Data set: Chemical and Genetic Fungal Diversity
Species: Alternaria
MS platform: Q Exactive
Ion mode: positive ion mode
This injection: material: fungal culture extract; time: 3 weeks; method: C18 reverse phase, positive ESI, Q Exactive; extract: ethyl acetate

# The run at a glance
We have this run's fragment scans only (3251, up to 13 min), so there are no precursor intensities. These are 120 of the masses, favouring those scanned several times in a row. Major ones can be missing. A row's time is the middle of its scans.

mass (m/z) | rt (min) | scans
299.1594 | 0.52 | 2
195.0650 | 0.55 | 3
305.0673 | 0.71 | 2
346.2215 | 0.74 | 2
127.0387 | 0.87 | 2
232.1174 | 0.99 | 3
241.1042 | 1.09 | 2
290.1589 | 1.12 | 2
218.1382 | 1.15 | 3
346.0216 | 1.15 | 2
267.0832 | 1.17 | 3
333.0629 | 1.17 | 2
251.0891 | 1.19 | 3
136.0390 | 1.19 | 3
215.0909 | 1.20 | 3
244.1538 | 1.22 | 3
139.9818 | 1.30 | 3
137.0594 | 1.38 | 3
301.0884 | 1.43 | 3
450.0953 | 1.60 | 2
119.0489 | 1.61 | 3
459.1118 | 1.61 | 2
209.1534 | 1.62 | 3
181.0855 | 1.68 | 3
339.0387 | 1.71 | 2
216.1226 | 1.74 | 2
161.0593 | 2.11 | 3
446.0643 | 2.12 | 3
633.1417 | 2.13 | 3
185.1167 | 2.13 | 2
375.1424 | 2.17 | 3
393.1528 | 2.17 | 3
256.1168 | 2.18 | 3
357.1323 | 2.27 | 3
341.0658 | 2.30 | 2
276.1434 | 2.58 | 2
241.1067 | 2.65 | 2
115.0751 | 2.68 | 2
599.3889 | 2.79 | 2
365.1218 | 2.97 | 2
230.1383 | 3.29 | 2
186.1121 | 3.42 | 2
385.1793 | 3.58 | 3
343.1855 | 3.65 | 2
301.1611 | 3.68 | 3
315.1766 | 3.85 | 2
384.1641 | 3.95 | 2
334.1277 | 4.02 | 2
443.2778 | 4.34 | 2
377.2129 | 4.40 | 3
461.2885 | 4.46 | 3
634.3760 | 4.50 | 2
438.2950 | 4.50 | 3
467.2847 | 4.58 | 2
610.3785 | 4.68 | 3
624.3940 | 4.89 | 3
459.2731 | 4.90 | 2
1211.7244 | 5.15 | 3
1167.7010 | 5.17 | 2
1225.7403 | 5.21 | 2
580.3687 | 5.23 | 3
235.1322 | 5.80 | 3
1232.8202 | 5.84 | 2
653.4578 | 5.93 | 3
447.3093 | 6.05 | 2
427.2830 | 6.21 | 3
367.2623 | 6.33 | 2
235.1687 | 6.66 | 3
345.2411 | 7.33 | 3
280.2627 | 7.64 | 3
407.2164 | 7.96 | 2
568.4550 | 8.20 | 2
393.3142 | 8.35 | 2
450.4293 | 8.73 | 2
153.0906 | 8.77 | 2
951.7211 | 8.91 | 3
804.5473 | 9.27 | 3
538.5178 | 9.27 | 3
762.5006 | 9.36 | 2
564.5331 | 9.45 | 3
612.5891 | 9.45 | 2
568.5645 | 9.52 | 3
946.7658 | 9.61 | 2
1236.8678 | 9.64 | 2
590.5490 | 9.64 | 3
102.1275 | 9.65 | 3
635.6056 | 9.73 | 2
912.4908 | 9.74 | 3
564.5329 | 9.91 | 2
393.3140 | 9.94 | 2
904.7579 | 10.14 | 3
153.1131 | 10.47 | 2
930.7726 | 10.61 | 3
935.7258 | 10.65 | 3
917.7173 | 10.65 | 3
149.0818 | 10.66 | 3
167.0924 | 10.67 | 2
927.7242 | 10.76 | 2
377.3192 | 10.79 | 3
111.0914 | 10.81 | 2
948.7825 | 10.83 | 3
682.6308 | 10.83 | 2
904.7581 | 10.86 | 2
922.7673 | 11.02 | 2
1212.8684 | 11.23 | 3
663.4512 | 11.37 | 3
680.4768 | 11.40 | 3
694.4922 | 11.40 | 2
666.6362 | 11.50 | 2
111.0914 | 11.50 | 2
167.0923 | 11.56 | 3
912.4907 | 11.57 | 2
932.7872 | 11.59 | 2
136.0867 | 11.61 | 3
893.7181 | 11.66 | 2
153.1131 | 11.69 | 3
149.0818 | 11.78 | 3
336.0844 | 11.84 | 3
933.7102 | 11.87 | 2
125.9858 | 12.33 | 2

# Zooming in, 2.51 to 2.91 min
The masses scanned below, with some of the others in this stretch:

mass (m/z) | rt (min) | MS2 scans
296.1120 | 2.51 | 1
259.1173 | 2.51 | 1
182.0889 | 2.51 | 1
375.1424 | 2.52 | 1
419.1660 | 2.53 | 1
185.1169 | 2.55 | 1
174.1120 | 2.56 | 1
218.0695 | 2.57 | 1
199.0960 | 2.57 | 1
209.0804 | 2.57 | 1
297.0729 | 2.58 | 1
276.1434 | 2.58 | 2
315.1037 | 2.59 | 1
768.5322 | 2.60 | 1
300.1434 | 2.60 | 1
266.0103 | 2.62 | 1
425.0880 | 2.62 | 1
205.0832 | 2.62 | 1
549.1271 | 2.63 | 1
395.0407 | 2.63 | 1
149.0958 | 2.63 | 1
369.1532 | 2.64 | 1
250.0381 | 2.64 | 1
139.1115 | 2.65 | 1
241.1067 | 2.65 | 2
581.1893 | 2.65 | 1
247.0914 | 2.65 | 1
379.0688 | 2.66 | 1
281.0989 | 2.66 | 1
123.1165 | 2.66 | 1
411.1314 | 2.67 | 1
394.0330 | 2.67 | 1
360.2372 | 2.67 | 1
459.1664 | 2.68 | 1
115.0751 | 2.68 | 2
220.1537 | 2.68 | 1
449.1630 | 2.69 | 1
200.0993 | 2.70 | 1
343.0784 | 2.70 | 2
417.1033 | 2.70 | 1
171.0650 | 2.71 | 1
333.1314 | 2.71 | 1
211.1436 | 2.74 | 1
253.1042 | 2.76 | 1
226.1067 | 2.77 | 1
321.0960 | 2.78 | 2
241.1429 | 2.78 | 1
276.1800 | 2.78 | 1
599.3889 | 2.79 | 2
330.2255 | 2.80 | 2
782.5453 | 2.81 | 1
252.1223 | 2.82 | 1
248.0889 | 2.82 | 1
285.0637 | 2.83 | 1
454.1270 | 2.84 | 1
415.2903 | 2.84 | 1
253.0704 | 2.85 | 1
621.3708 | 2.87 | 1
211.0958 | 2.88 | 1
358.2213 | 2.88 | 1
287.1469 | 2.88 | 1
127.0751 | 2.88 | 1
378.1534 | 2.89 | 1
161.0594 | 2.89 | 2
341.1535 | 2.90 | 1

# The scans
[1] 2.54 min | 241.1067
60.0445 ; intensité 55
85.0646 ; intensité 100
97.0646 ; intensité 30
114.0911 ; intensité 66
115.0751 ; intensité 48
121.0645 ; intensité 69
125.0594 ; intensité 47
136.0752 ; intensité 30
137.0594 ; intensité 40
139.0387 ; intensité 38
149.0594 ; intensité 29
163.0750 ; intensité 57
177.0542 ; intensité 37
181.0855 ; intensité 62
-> Ion C12H17O5+, likely [M+H]+ of C12H16O5; structure open.
Assigned peaks:
m/z 85.0646 C5H9O+ loss of C7H8O4
m/z 97.0646 C6H9O+ loss of C6H8O4
m/z 115.0751 C6H11O2+ loss of C6H6O3
m/z 121.0645 C8H9O+ loss of C4H8O4
m/z 125.0594 C7H9O2+ loss of C5H8O3
m/z 137.0594 C8H9O2+ loss of C4H8O3
m/z 139.0387 C7H7O3+ loss of C5H10O2
m/z 149.0594 C9H9O2+ loss of C3H8O3
m/z 163.0750 C10H11O2+ loss of C2H6O3
m/z 177.0542 C10H9O3+
m/z 181.0855 C10H13O3+ loss of C2H4O2

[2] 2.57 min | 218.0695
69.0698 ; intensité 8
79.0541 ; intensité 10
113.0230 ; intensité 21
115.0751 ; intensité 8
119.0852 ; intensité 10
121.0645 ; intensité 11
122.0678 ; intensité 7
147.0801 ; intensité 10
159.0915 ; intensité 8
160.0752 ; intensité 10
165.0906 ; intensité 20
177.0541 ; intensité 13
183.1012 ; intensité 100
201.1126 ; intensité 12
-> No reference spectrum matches. No confident formula. Low-mass fragments fit 115.0751 C6H11O2+, 79.0541 C6H7+, 69.0698 C5H9+.

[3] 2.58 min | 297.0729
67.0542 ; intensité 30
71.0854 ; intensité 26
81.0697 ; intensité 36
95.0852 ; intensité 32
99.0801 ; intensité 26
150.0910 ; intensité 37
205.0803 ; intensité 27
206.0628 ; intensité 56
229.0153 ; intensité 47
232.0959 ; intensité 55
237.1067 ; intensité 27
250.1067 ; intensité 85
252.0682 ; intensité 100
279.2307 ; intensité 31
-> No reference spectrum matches. No confident formula. Low-mass fragments fit 150.0910 C9H12NO+, 99.0801 C6H11O+, 95.0852 C7H11+, 81.0697 C6H9+, 71.0854 C5H11+, 67.0542 C5H7+.

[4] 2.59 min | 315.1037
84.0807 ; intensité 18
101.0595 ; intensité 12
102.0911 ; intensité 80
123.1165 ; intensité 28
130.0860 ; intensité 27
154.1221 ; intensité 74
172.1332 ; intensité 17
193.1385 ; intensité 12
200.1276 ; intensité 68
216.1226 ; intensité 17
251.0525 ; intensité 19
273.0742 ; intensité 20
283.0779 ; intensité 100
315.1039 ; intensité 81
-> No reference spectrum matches. No confident formula. Mass differences fit CH4O to 283.0779. Low-mass fragments fit 102.0911 C5H12NO+, 101.0595 C5H9O2+, 84.0807 C5H10N+. Possible markers: 84.0807 (lysine or pipecolate immonium).

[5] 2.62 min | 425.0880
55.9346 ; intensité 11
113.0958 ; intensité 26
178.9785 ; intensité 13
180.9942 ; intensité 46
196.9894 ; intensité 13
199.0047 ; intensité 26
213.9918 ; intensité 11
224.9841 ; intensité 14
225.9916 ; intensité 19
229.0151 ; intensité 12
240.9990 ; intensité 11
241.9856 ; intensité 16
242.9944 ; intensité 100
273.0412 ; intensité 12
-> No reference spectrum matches. No confident formula. Low-mass fragments fit 113.0958 C7H13O+.

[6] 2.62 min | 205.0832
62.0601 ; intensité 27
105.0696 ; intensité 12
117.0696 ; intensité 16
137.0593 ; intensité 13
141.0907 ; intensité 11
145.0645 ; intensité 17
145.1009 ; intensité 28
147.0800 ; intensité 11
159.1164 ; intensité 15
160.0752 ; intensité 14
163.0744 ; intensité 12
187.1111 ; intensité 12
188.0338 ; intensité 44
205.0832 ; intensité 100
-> Tentative composition C10H14NaO3+. A better scan would help confirm this.
Assigned peaks:
m/z 105.0696 C8H9+ loss of C2H5NaO3
m/z 117.0696 C9H9+
m/z 137.0593 C8H9O2+ loss of C2H5NaO
m/z 141.0907 C8H13O2+ loss of C2HNaO
m/z 145.0645 C10H9O+
m/z 147.0800 C10H11O+
m/z 163.0744 C10H11O2+
m/z 205.0832 C10H14NaO3+ precursor

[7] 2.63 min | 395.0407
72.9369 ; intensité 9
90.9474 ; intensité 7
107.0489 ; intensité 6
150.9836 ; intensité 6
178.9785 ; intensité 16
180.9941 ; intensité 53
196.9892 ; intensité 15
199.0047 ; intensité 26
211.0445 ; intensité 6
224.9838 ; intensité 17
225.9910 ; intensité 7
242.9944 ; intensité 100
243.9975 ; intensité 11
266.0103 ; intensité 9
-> Probably not a sample metabolite as such: iron adduct ion, FeC16H19O8+.

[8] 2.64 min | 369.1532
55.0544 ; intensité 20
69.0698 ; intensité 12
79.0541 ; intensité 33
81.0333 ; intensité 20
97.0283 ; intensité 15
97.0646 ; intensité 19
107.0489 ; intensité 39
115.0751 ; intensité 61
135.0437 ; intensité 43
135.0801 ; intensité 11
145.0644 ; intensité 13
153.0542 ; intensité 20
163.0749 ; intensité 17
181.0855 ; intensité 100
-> Ion C18H25O8+, likely [M+H]+ of C18H24O8; structure open.
Assigned peaks:
m/z 55.0544 C4H7+
m/z 69.0698 C5H9+
m/z 79.0541 C6H7+
m/z 81.0333 C5H5O+
m/z 97.0283 C5H5O2+
m/z 97.0646 C6H9O+
m/z 107.0489 C7H7O+
m/z 115.0751 C6H11O2+
m/z 135.0437 C8H7O2+
m/z 135.0801 C9H11O+
m/z 145.0644 C10H9O+
m/z 153.0542 C8H9O3+
m/z 163.0749 C10H11O2+
m/z 181.0855 C10H13O3+ loss of C8H12O5

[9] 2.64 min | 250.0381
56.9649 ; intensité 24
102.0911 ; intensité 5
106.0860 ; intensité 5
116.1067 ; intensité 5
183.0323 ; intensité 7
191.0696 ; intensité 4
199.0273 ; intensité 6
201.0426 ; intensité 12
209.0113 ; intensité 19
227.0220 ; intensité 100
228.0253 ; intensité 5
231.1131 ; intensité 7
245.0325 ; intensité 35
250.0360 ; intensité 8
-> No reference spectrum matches. No confident formula.

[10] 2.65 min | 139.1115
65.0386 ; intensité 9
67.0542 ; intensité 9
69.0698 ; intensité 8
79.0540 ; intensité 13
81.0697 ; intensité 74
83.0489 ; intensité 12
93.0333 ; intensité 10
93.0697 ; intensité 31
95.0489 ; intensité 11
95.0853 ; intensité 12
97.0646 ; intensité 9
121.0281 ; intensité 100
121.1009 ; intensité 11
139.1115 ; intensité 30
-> Ion C9H15O+, likely [M+H]+ of C9H14O; structure open.
Assigned peaks:
m/z 65.0386 C5H5+ loss of C4H10O
m/z 67.0542 C5H7+ loss of C4H8O
m/z 69.0698 C5H9+ loss of C4H6O
m/z 79.0540 C6H7+ loss of C3H8O
m/z 81.0697 C6H9+ loss of C3H6O
m/z 83.0489 C5H7O+ loss of C4H8
m/z 93.0697 C7H9+ loss of C2H6O
m/z 95.0489 C6H7O+ loss of C3H8
m/z 95.0853 C7H11+ loss of C2H4O
m/z 97.0646 C6H9O+ loss of C3H6
m/z 121.1009 C9H13+ loss of H2O
m/z 139.1115 C9H15O+ precursor

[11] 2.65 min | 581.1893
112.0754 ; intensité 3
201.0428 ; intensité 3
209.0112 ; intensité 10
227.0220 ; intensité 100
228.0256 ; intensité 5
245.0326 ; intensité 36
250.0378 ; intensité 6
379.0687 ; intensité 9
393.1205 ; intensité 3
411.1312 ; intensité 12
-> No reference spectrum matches. Tentative formulas, best first: C25H33N4O10S+ 0.08.

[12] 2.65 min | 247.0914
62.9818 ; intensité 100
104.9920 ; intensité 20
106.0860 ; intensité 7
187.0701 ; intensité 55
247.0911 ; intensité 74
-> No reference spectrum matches. No confident formula. Mass differences fit C2H4O2 to 187.0701. Low-mass fragments fit 106.0860 C4H12NO2+.

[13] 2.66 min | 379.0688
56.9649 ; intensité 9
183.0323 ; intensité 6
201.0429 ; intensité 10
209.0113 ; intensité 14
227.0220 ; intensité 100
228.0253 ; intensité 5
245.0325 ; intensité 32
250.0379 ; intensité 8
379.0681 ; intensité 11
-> Reads as metal adduct ion.

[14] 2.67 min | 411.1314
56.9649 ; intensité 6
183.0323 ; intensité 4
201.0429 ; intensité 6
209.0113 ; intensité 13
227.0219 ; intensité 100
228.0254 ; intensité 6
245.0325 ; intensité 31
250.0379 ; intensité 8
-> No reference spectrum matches. No confident formula.

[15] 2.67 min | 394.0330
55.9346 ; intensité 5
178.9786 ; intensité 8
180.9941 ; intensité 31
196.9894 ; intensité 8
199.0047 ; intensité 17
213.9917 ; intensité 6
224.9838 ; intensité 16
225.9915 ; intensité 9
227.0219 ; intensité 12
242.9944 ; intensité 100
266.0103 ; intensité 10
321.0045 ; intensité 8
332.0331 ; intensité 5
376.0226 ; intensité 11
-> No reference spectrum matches. Tentative formulas, best first: C15H12N3O8S+ 0.83. Top candidate: [M+H]+ of C15H11N3O8S. Under C15H12N3O8S+: peaks explained: 376.0226 C15H10N3O7S+, 332.0331 C14H10N3O5S+, 266.0103 C11H8NO5S+, 242.9944 C9H7O6S+, 225.9915 C7H4N3O4S+, 224.9838 C9H5O5S+, 213.9917 C6H4N3O4S+, 199.0047 C8H7O4S+, 196.9894 C8H5O4S+, 180.9941 C8H5O3S+. Mass differences fit H2O to 376.0226.

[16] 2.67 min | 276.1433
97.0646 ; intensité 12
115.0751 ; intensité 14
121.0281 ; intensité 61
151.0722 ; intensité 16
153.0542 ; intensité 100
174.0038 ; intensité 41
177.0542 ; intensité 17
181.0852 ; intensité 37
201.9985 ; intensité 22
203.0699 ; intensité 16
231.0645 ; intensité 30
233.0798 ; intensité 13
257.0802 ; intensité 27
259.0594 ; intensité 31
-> Ion C12H22NO6+, likely [M+NH4]+ of C12H18O6; structure open. Much of the strong signal is not assigned to this ion.

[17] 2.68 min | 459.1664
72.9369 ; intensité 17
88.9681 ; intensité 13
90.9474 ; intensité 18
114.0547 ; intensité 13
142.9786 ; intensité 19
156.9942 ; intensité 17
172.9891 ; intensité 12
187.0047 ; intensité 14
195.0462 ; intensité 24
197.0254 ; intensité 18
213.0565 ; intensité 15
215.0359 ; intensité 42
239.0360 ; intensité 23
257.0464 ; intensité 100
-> Probably not a sample metabolite as such: iron adduct ion, FeC17H38NO7Cl+.

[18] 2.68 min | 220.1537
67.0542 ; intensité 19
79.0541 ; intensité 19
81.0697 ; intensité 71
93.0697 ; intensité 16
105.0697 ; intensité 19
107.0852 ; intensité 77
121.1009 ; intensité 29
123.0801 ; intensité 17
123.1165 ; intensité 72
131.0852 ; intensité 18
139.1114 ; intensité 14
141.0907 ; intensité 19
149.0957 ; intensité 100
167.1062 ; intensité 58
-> Ion C10H22NO4+, likely [M+NH4]+ of C10H18O4; structure open.
Assigned peaks:
m/z 67.0542 C5H7+
m/z 79.0541 C6H7+
m/z 81.0697 C6H9+
m/z 93.0697 C7H9+
m/z 105.0697 C8H9+
m/z 107.0852 C8H11+
m/z 121.1009 C9H13+
m/z 123.0801 C8H11O+
m/z 123.1165 C9H15+
m/z 131.0852 C10H11+
m/z 139.1114 C9H15O+
m/z 141.0907 C8H13O2+
m/z 149.0957 C10H13O+
m/z 167.1062 C10H15O2+ loss of 2 H2O + NH3

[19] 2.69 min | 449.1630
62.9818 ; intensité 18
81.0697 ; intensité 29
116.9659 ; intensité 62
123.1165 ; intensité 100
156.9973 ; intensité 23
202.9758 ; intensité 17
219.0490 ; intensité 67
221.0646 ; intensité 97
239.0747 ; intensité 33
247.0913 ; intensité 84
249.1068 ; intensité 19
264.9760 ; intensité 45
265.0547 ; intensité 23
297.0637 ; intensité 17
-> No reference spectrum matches. No confident formula. Low-mass fragments fit 123.1165 C9H15+, 81.0697 C6H9+.

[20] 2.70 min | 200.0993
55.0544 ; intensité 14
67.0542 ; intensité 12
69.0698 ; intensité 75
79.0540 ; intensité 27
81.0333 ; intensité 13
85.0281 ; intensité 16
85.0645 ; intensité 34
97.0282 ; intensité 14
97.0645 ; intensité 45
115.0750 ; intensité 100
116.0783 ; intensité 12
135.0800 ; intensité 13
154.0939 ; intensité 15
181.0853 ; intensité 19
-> Ion C10H15O4+, likely [M+H]+ of C10H14O4; structure open. The selected precursor is its M+1 isotope peak.

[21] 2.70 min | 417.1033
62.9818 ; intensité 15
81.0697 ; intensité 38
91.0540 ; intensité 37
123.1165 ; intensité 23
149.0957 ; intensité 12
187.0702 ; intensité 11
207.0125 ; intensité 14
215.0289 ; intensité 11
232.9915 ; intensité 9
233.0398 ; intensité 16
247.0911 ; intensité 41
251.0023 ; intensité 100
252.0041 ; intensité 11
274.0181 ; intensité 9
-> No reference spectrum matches. No confident formula. Low-mass fragments fit 149.0957 C10H13O+, 123.1165 C9H15+, 91.0540 C7H7+, 81.0697 C6H9+. Possible markers: 91.0540 (benzyl or tropylium).

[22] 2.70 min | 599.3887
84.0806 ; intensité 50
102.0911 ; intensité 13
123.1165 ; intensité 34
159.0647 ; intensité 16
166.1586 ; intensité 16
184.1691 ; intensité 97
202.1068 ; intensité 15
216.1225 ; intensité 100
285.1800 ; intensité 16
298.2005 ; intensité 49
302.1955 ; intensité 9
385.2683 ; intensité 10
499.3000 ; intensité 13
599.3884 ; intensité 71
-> Tentative composition C31H55N2O9+.
Assigned peaks:
m/z 84.0806 C5H10N+
m/z 102.0911 C5H12NO+
m/z 123.1165 C9H15+
m/z 159.0647 C7H11O4+
m/z 166.1586 C11H20N+
m/z 184.1691 C11H22NO+
m/z 202.1068 C9H16NO4+
m/z 216.1225 C10H18NO4+
m/z 285.1800 C14H25N2O4+
m/z 298.2005 C16H28NO4+
m/z 302.1955 C15H28NO5+
m/z 385.2683 C20H37N2O5+
m/z 499.3000 C25H43N2O8+ loss of C6H12O
m/z 599.3884 C31H55N2O9+ precursor

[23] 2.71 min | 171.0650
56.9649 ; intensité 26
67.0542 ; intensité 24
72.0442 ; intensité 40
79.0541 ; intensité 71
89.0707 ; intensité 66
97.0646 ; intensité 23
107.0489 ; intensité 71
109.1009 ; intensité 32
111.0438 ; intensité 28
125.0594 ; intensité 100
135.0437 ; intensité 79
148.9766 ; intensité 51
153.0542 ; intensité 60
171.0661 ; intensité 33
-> Ion C8H11O4+, likely [M+H]+ of C8H10O4; structure open.
Assigned peaks:
m/z 67.0542 C5H7+ loss of C3H4O4
m/z 79.0541 C6H7+ loss of C2H4O4
m/z 97.0646 C6H9O+ loss of C2H2O3
m/z 107.0489 C7H7O+ loss of CH2O2 + H2O
m/z 111.0438 C6H7O2+ loss of C2H4O2
m/z 125.0594 C7H9O2+ loss of CH2O2
m/z 135.0437 C8H7O2+ loss of 2 H2O
m/z 153.0542 C8H9O3+ loss of H2O
m/z 171.0661 C8H11O4+ precursor

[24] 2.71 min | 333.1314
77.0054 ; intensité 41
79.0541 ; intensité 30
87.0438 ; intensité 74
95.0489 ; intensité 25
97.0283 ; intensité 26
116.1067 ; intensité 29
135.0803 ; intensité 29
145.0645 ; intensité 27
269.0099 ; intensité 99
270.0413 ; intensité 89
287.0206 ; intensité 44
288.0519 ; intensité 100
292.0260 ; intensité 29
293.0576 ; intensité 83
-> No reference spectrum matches. No confident formula. Low-mass fragments fit 135.0803 C9H11O+, 116.1067 C6H14NO+, 97.0283 C5H5O2+, 95.0489 C6H7O+, 87.0438 C4H7O2+, 79.0541 C6H7+.

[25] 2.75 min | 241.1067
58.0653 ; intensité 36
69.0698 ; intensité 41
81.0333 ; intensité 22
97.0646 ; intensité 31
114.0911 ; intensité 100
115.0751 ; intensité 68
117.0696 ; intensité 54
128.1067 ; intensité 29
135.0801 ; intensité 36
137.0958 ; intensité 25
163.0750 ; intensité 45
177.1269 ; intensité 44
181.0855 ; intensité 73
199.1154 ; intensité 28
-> Ion C12H17O5+, likely [M+H]+ of C12H16O5; structure open.
Assigned peaks:
m/z 69.0698 C5H9+ loss of C7H8O5
m/z 81.0333 C5H5O+ loss of C7H12O4
m/z 97.0646 C6H9O+ loss of C6H8O4
m/z 115.0751 C6H11O2+ loss of C6H6O3
m/z 117.0696 C9H9+ loss of C3H8O5
m/z 135.0801 C9H11O+ loss of C3H6O4
m/z 137.0958 C9H13O+ loss of C3H4O4
m/z 163.0750 C10H11O2+ loss of C2H6O3
m/z 181.0855 C10H13O3+ loss of C2H4O2

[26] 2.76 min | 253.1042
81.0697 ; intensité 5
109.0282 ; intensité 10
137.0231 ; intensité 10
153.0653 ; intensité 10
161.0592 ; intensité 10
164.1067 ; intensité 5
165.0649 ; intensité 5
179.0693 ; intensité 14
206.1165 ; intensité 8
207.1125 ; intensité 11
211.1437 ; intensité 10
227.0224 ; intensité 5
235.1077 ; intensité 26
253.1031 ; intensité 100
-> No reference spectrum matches. No confident formula. Low-mass fragments fit 81.0697 C6H9+.

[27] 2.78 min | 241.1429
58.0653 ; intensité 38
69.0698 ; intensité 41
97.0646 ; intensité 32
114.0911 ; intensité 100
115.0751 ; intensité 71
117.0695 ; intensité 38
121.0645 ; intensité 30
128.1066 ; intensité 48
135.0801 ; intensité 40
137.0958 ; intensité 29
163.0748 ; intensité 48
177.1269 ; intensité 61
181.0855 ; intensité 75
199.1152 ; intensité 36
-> Ion C13H21O4+, likely [M+H]+ of C13H20O4; structure open.
Assigned peaks:
m/z 69.0698 C5H9+ loss of C8H12O4
m/z 97.0646 C6H9O+ loss of C7H12O3
m/z 115.0751 C6H11O2+ loss of C7H10O2
m/z 117.0695 C9H9+
m/z 121.0645 C8H9O+ loss of C5H12O3
m/z 135.0801 C9H11O+ loss of C4H10O3
m/z 137.0958 C9H13O+ loss of C4H8O3
m/z 163.0748 C10H11O2+
m/z 177.1269 C12H17O+ loss of CH2O2 + H2O
m/z 181.0855 C10H13O3+ loss of C3H8O

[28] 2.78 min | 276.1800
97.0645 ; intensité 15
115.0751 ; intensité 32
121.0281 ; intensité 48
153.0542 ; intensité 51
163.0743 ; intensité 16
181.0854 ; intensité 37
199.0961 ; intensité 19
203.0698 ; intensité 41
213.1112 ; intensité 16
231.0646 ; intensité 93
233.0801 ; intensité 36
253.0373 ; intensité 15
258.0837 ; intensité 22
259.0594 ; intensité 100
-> Tentative composition C13H26NO5+. Another ion of the same compound would help confirm this. Much of the strong signal is not assigned to this ion.

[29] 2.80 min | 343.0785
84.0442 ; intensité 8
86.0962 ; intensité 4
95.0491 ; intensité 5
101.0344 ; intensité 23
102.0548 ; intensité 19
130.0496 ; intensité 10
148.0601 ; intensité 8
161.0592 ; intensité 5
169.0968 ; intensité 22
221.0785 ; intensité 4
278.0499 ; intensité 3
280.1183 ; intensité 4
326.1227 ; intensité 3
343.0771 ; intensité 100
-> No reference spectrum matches. No confident formula. Low-mass fragments fit 169.0968 C8H13N2O2+, 148.0601 C5H10NO4+, 130.0496 C5H8NO3+, 102.0548 C4H8NO2+, 101.0344 C3H5N2O2+, 95.0491 C6H7O+, 86.0962 C5H12N+, 84.0442 C4H6NO+. Possible markers: 86.0962 (leucine or isoleucine immonium), 84.0442 (glutamate or glutamine fragment).

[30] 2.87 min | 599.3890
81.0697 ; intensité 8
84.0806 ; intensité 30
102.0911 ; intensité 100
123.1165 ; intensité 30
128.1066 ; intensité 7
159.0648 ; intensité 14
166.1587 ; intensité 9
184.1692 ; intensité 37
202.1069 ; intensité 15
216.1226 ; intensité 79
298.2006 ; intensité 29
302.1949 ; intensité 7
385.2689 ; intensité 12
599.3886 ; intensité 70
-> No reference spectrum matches. Tentative formulas, best first: C31H55N2O9+ 0.69. Under C31H55N2O9+: fragments: 385.2689 C20H37N2O5+, 302.1949 C15H28NO5+, 298.2006 C16H28NO4+, 216.1226 C10H18NO4+, 202.1069 C9H16NO4+, 184.1692 C11H22NO+, 166.1587 C11H20N+, 159.0648 C7H11O4+, 128.1066 C7H14NO+, 123.1165 C9H15+, 102.0911 C5H12NO+, 84.0806 C5H10N+, 81.0697 C6H9+.

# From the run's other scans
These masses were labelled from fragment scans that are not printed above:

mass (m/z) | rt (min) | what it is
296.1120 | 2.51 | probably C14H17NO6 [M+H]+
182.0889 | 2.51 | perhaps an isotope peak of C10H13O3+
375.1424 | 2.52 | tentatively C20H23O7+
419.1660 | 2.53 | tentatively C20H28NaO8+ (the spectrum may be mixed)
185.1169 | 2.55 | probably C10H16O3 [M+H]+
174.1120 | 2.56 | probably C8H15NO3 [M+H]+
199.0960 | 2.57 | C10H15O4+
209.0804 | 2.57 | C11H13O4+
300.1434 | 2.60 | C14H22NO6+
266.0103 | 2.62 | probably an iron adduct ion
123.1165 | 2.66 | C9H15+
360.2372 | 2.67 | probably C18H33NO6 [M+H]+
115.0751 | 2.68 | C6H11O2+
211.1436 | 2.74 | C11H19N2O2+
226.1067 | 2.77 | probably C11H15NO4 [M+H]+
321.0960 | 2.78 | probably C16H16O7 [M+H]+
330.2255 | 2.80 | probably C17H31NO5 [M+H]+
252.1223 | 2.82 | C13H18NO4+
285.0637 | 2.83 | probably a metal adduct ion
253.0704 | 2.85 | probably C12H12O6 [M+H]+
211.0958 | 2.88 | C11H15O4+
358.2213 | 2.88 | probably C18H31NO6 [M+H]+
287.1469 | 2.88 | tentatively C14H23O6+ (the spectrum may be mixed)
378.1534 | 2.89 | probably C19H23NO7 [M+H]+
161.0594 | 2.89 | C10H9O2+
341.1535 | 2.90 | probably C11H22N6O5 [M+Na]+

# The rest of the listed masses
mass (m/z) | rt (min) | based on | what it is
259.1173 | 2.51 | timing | probably [M+H]+ of the molecule that gives 276.1434 (C12H18O6)
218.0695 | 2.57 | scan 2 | not assigned
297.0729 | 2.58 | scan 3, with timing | probably [M+K]+ of the molecule that gives 276.1434 (C12H18O6)
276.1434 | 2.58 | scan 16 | probably C12H18O6 [M+NH4]+ (the spectrum may be mixed)
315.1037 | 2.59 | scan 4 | not assigned
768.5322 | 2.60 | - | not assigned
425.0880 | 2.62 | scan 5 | not assigned
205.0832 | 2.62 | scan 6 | tentatively C10H14NaO3+
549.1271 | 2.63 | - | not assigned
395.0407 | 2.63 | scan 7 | probably an iron adduct ion
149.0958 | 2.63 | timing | probably [M+H-2H2O]+ of the molecule that gives 185.1169 (C10H16O3)
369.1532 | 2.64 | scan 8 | probably C18H24O8 [M+H]+
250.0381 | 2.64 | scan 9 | not assigned
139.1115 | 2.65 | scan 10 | probably C9H14O [M+H]+
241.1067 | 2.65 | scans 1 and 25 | probably C12H16O5 [M+H]+
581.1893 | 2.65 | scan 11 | not assigned
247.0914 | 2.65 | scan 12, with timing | probably [M+2Na-H]+ of the molecule that gives 220.1537 (C10H18O4)
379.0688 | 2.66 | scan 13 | probably a metal adduct ion
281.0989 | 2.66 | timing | probably [M+Na]+ of the molecule that gives 276.1434 (C12H18O6)
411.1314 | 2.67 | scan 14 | not assigned
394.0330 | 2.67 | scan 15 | not assigned
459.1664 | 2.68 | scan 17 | probably an iron adduct ion
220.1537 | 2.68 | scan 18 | probably C10H18O4 [M+NH4]+
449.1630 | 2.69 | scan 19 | not assigned
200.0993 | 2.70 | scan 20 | perhaps an isotope peak of C10H15O4+
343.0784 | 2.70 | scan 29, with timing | probably [M+Na]+ of the molecule that gives 321.0960 (C16H16O7)
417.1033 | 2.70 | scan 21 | not assigned
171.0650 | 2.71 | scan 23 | probably C8H10O4 [M+H]+
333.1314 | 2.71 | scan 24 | not assigned
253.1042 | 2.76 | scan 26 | not assigned
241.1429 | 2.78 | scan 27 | probably C13H20O4 [M+H]+
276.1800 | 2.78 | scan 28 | tentatively C13H26NO5+ (the spectrum may be mixed)
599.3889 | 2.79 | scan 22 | tentatively C31H55N2O9+
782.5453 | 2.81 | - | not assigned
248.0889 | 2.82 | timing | probably [M+Na]+ of the molecule that gives 226.1067 (C11H15NO4)
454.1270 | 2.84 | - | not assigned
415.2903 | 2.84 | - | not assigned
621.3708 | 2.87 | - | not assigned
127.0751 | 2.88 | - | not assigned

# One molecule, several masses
- At 2.55 min, 2 masses probably come from one molecule, C10H16O3: 185.1169 [M+H]+ and 149.0958 [M+H-2H2O]+.
- At 2.58 min, 4 masses probably come from one molecule, C12H18O6: 276.1434 [M+NH4]+, 259.1173 [M+H]+, 281.0989 [M+Na]+ and 297.0729 [M+K]+.
- At 2.68 min, 2 masses probably come from one molecule, C10H18O4: 220.1537 [M+NH4]+ and 247.0914 [M+2Na-H]+.
- At 2.77 min, 2 masses probably come from one molecule, C11H15NO4: 226.1067 [M+H]+ and 248.0889 [M+Na]+.
- At 2.78 min, 2 masses probably come from one molecule, C16H16O7: 321.0960 [M+H]+ and 343.0784 [M+Na]+.